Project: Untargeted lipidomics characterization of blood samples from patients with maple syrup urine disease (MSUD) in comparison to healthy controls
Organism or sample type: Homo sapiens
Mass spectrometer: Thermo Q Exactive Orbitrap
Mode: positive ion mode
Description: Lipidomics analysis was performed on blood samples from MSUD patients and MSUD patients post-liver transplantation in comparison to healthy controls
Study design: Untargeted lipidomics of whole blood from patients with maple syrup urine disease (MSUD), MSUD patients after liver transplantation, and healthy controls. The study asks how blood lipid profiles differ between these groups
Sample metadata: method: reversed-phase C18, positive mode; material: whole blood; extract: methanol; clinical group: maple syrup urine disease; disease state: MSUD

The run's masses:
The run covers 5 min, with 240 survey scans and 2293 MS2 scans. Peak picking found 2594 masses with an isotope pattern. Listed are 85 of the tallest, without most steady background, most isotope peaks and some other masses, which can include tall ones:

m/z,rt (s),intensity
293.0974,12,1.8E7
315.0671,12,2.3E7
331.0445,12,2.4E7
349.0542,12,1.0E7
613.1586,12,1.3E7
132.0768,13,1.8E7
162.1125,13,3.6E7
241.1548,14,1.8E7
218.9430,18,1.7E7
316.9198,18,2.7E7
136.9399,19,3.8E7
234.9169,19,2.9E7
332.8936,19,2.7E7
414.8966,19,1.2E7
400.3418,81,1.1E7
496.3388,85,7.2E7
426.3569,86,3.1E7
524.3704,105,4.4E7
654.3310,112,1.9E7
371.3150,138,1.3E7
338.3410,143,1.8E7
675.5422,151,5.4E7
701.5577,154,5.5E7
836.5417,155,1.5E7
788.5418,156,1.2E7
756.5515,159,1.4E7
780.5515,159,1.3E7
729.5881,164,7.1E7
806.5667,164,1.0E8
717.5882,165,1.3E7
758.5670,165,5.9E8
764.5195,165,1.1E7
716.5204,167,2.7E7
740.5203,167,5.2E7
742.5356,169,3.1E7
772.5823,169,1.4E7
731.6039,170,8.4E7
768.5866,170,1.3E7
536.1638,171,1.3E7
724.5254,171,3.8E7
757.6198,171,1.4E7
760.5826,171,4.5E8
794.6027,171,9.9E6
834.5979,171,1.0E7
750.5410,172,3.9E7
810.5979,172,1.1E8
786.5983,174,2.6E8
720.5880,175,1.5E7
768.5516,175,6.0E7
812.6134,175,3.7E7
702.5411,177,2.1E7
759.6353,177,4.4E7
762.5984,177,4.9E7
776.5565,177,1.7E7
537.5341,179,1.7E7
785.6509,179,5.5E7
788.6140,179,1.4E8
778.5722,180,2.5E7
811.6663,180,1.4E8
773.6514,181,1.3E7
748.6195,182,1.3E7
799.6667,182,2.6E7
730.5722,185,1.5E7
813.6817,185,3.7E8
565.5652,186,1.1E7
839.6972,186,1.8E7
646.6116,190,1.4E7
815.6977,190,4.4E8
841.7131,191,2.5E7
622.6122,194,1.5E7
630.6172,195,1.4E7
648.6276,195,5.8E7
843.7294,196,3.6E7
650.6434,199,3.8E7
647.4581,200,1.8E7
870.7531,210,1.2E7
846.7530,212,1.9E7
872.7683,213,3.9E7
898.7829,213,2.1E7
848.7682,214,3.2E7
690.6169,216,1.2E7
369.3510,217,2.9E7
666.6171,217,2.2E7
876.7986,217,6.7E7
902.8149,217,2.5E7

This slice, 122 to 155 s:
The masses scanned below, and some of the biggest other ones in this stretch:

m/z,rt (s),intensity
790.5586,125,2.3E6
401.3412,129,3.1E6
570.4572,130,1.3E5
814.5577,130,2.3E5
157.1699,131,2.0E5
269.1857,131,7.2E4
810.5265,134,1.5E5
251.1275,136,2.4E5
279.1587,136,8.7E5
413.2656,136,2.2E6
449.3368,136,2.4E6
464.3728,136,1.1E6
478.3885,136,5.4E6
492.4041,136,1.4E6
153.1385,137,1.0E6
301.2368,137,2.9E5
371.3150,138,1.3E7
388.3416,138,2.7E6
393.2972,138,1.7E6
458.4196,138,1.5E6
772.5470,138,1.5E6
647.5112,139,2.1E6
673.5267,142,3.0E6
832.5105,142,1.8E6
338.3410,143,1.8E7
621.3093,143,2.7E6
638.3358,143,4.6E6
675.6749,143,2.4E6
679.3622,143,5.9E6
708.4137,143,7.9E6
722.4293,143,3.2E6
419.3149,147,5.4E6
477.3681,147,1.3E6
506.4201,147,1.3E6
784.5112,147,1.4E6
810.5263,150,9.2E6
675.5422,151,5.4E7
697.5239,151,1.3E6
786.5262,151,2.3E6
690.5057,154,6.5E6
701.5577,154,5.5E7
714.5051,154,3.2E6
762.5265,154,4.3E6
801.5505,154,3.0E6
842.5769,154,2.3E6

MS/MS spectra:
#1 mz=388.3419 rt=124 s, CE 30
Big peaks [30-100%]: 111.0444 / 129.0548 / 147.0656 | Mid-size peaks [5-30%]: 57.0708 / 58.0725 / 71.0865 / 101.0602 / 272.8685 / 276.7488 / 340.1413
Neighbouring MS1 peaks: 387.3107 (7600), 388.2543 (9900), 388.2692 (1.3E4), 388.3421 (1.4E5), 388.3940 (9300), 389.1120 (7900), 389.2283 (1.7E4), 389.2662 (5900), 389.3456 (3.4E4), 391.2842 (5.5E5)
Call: Ion formula C22H46NO4+; adduct and structure open. Estimated probability 1.00.
Annotated peaks:
57.0708 = C4H9+
71.0865 = C5H11+
101.0602 = C5H9O2+
111.0444 = C6H7O2+
129.0548 = C6H9O3+
147.0656 = C6H11O4+

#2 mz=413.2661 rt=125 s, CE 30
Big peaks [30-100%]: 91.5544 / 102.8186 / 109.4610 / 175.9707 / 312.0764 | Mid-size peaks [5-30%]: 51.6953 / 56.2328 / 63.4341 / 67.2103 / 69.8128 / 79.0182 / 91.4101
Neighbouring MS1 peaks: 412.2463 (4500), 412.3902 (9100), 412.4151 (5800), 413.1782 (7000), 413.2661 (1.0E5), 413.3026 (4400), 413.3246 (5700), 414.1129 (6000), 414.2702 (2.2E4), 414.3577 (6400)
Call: Ion formula probably C24H38NaO4+. This scan alone may not settle the call. Much of the strong signal is not assigned to this ion.

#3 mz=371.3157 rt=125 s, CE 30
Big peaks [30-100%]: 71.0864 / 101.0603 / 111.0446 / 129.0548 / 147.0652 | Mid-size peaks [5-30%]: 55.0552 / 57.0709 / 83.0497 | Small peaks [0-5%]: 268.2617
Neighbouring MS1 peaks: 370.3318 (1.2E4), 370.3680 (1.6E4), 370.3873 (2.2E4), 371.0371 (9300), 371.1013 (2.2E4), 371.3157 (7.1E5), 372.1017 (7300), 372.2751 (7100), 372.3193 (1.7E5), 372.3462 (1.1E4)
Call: Comes out with scan 1, and together they fit one molecule, C22H42O4, as [M+NH4]+ there and [M+H]+ here. Putatively Di(2-ethylhexyl) adipate (C22H42O4, [M+H]+): CCCCC(CC)COC(=O)CCCCC(=O)OCC(CC)CCCC.
Annotated peaks:
55.0552 = C4H7+
57.0709 = C4H9+ from *CCCC
71.0864 = C5H11+
83.0497 = C5H7O+
101.0603 = C5H9O2+
111.0446 = C6H7O2+
129.0548 = C6H9O3+
147.0652 = C6H11O4+

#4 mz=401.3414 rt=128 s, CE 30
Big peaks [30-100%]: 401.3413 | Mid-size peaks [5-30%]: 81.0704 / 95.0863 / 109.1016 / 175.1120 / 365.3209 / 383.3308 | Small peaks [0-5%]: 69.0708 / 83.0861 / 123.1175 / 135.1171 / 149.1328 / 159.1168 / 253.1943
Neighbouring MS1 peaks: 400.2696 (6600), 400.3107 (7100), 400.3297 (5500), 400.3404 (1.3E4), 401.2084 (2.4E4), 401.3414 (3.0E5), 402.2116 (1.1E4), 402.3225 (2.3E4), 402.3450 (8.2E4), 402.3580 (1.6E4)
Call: Ion formula C27H45O2+; adduct and structure open. Estimated probability 1.00. Class: Steroids and steroid derivatives.
Annotated peaks:
69.0708 = C5H9+
81.0704 = C6H9+
83.0861 = C6H11+
95.0863 = C7H11+
109.1016 = C8H13+
123.1175 = C9H15+
135.1171 = C10H15+
149.1328 = C11H17+
159.1168 = C12H15+
175.1120 = C12H15O+
365.3209 = C27H41+ (loss of 2 H2O)
383.3308 = C27H43O+ (loss of H2O)
401.3413 = C27H45O2+ precursor

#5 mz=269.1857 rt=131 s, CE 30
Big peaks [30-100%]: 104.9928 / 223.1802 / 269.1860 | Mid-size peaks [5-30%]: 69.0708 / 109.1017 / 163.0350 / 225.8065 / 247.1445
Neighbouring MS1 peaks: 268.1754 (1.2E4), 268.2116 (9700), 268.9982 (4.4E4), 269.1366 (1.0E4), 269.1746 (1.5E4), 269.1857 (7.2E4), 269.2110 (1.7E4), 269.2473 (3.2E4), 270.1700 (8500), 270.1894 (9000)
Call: No confident match or formula. The spectrum may be mixed.

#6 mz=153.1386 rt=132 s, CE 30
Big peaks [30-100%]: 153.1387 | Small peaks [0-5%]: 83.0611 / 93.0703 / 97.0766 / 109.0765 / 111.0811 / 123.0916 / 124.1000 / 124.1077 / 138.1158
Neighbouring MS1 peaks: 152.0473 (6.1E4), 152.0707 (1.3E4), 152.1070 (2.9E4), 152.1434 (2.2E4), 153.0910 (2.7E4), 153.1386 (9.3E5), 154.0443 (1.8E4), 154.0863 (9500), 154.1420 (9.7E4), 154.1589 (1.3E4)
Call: Ion formula C9H17N2+; adduct and structure open. Estimated probability 0.97.
Annotated peaks:
83.0611 = C4H7N2+ (loss of C5H10)
93.0703 = C7H9+ (loss of C2H8N2)
97.0766 = C5H9N2+ (loss of C4H8)
109.0765 = C6H9N2+ (loss of C3H8)
123.0916 = C7H11N2+ (loss of C2H6)
153.1387 = C9H17N2+ precursor

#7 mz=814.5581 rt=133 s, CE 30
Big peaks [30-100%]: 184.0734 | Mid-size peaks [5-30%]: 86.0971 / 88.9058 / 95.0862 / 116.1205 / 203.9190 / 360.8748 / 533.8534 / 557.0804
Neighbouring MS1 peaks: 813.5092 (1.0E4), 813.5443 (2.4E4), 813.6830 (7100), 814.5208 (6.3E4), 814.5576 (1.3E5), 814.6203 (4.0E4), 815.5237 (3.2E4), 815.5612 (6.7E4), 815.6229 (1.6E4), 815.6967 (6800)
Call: C44H81NO10P+; most likely C44H82NO11P as [M+H-H2O]+. No structure assigned. Estimated probability 0.80. Class: Glycerophospholipids.
Annotated peaks:
86.0971 = C5H12N+
95.0862 = C7H11+
184.0734 = C5H15NO4P+
Ranked candidates:
p-isopgf2-pc, CCCCCCCCCCCCCCCC(=O)OCC(COP(=O)([O-])OCC[N+](C)(C)C)OC(=O)CCCC=CCC1C(O)CC(O)C1C=CC(O)CCCCC as [M+H-H2O]+: 0.17
CCCCCCCCCCCCCCC=COCC(COP(=O)([O-])OCC[N+](C)(C)C)OC(=O)CCCC=CCC1C(O)CC(=O)C1C=CC(O)CCCCC as [M+H]+: 0.06
CCC=CCC(O)C=CC1C2CC(OO2)C1CC=CCCCC(=O)OC(COCCCCCCCCCCCCCCCC)COP(=O)([O-])OCC[N+](C)(C)C as [M+H]+: 0.04
none of these: 0.73

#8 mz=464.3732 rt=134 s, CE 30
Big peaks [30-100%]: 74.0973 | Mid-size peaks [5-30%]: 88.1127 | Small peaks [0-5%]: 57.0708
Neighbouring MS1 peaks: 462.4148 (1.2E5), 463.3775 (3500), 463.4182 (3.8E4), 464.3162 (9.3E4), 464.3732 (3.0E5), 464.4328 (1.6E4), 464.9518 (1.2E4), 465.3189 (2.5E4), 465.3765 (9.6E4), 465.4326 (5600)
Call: Ion formula probably C28H50NO4+. Estimated probability 0.78.
Annotated peaks:
74.0973 = C4H12N+
88.1127 = C5H14N+

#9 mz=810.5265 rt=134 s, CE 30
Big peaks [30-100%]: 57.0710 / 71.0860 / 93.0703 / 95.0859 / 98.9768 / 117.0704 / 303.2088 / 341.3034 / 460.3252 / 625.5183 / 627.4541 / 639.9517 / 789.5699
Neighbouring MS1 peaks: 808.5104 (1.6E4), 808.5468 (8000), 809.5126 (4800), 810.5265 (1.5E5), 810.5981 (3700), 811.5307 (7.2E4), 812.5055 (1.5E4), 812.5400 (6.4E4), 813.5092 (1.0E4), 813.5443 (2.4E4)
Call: Lipid: PS 38:5 (C44H76NO10P, [M+H]+).
Annotated peaks:
57.0710 = C4H9+
71.0860 = C5H11+
93.0703 = C7H9+
95.0859 = C7H11+
117.0704 = C9H9+
303.2088 = C16H32O3P+
627.4541 = C39H64O4P+ (loss of C5H13NO6)

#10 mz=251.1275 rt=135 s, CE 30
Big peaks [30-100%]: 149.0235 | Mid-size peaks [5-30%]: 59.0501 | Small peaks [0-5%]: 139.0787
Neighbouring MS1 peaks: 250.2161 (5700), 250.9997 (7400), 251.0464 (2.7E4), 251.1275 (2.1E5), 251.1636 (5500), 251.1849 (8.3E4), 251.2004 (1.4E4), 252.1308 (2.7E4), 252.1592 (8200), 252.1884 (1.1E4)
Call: Ion formula C14H19O4+; adduct and structure open. Estimated probability 0.96. Class: Benzene and substituted derivatives.
Annotated peaks:
59.0501 = C3H7O+ (loss of C11H12O3)
149.0235 = C8H5O3+ (loss of C6H14O)

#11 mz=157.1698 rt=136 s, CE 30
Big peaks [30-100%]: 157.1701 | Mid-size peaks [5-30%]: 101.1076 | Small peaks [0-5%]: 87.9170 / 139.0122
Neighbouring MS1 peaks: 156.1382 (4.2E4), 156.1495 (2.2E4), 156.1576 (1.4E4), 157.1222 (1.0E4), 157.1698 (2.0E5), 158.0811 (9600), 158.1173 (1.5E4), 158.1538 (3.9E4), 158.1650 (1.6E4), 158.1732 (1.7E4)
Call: Ion formula C9H21N2+; adduct and structure open. Estimated probability 0.94.
Annotated peaks:
101.1076 = C5H13N2+ (loss of C4H8)
157.1701 = C9H21N2+ precursor

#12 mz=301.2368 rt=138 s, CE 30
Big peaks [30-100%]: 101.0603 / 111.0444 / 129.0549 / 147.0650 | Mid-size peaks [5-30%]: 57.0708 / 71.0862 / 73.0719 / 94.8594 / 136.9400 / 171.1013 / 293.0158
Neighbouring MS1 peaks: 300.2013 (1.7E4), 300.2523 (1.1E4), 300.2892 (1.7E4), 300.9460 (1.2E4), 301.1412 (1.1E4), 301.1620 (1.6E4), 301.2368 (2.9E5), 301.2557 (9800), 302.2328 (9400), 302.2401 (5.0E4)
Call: C17H33O4+; most likely C17H32O4 as [M+H]+. No structure assigned. Estimated probability 0.99.
Annotated peaks:
57.0708 = C4H9+
71.0862 = C5H11+
101.0603 = C5H9O2+
111.0444 = C6H7O2+
129.0549 = C6H9O3+ (loss of C11H24O)
147.0650 = C6H11O4+ (loss of C11H22)
Ranked candidates for C17H32O4 [M+H]+:
6-O-octan-2-yl 1-O-propyl hexanedioate, CCCCCCC(C)OC(=O)CCCCC(=O)OCCC: 0.09
6-O-(2-ethylhexyl) 1-O-propyl hexanedioate, CCCCC(CC)COC(=O)CCCCC(=O)OCCC: 0.08
6-O-octyl 1-O-propyl hexanedioate, CCCCCCCCOC(=O)CCCCC(=O)OCCC: 0.05
none of these: 0.78

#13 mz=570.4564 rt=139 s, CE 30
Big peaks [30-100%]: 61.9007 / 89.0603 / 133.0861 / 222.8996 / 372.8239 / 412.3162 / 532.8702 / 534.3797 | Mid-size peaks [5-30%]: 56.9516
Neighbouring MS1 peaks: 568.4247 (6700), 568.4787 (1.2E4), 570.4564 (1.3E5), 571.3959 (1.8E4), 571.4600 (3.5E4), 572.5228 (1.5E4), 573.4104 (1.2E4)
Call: Ion formula probably C29H64NO9+. Much of the strong signal is not assigned to this ion.

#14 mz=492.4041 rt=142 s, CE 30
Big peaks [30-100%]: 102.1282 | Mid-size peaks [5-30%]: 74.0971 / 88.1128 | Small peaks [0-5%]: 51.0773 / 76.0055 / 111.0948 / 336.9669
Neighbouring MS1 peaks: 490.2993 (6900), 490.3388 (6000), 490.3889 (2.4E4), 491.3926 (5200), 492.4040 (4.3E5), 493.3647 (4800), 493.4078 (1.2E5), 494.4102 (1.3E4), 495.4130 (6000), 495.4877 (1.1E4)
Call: Ion formula probably C30H54NO4+. Estimated probability 0.80.

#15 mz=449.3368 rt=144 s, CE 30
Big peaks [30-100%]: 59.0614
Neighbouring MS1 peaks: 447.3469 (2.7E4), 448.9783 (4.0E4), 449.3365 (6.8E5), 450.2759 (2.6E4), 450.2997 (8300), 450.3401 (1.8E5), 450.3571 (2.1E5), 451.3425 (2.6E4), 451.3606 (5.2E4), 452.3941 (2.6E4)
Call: Ranked ion formulas (unconfirmed): C26H45N2O4+ 0.40.

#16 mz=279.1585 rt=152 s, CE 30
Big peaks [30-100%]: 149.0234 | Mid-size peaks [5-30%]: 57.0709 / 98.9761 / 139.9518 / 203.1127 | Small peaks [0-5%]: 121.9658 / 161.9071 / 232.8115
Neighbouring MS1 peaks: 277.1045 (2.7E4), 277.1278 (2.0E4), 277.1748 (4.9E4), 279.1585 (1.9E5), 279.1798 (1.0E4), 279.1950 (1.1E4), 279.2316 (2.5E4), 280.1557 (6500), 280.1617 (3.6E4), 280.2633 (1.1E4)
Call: C16H23O4+; most likely C16H22O4 as [M+H]+. No structure assigned. Estimated probability 0.96.
Annotated peaks:
57.0709 = C4H9+
149.0234 = C8H5O3+ (loss of C8H18O)

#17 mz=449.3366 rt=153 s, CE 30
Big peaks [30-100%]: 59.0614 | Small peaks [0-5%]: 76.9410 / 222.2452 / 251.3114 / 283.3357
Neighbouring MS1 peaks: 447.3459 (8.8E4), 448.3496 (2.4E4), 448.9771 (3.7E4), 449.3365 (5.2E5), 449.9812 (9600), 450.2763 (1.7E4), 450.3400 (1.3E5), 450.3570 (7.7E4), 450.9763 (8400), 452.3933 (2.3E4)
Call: Ion formula probably C26H45N2O4+. Estimated probability 0.59.
Annotated peaks:
59.0614 = C2H7N2+

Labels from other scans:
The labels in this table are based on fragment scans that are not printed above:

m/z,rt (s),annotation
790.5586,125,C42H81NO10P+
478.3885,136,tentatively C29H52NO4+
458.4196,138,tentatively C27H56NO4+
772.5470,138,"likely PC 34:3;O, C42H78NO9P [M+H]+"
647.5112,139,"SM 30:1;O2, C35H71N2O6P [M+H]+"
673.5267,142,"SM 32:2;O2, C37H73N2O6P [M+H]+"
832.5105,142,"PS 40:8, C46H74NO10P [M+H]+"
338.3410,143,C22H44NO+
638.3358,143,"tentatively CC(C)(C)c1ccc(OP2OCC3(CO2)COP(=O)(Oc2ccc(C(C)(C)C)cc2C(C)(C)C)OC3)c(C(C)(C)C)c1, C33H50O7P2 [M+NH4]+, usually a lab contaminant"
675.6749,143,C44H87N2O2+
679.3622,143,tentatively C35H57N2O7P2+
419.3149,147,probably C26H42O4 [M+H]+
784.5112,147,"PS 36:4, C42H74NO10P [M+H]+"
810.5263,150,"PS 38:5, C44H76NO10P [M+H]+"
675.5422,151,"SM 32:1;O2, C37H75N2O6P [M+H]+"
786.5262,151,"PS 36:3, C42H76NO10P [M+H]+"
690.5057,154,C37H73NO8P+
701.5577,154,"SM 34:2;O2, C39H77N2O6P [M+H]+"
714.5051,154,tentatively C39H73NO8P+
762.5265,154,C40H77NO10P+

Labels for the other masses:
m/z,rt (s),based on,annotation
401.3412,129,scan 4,C27H45O2+
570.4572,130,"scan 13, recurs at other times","tentatively C29H64NO9+ (the spectrum may be mixed) (perhaps background, or a peak's tail)"
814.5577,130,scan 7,probably C44H82NO11P [M+H-H2O]+
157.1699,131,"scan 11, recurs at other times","C9H21N2+ (perhaps background, or a peak's tail)"
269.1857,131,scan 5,unknown
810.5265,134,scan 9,"PS 38:5, C44H76NO10P [M+H]+"
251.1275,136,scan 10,C14H19O4+
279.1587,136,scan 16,probably C16H22O4 [M+H]+
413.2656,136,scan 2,tentatively C24H38NaO4+ (the spectrum may be mixed)
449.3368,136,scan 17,tentatively C26H45N2O4+
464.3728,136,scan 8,tentatively C28H50NO4+
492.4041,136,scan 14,tentatively C30H54NO4+
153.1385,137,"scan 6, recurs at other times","C9H17N2+ (perhaps background, or a peak's tail)"
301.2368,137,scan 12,probably C17H32O4 [M+H]+
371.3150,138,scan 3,"putatively Di(2-ethylhexyl) adipate, C22H42O4 [M+H]+, usually a lab contaminant"
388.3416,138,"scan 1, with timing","probably [M+NH4]+ of the molecule that gives 371.3150 (putatively Di(2-ethylhexyl) adipate), usually a lab contaminant"
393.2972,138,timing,"probably [M+Na]+ of the molecule that gives 371.3150 (putatively Di(2-ethylhexyl) adipate), usually a lab contaminant"
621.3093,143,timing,"probably [M+H]+ of the molecule that gives 638.3358 (C33H50O7P2), usually a lab contaminant"
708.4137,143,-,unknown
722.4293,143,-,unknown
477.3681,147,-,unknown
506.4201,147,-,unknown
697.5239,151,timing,probably [M+Na]+ of the molecule that gives 675.5422 (SM 32:1;O2)
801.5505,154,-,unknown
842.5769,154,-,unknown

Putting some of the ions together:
- At 138 s, 3 masses probably come from one molecule, putatively Di(2-ethylhexyl) adipate (C22H42O4), usually a lab contaminant: 371.3150 [M+H]+, 393.2972 [M+Na]+ and 388.3416 [M+NH4]+.
- At 143 s, 2 masses probably come from one molecule, tentatively CC(C)(C)c1ccc(OP2OCC3(CO2)COP(=O)(Oc2ccc(C(C)(C)C)cc2C(C)(C)C)OC3)c(C(C)(C)C)c1 (C33H50O7P2), usually a lab contaminant: 638.3358 [M+NH4]+ and 621.3093 [M+H]+.
- At 151 s, 2 masses probably come from one molecule, SM 32:1;O2 (C37H75N2O6P): 675.5422 [M+H]+ and 697.5239 [M+Na]+.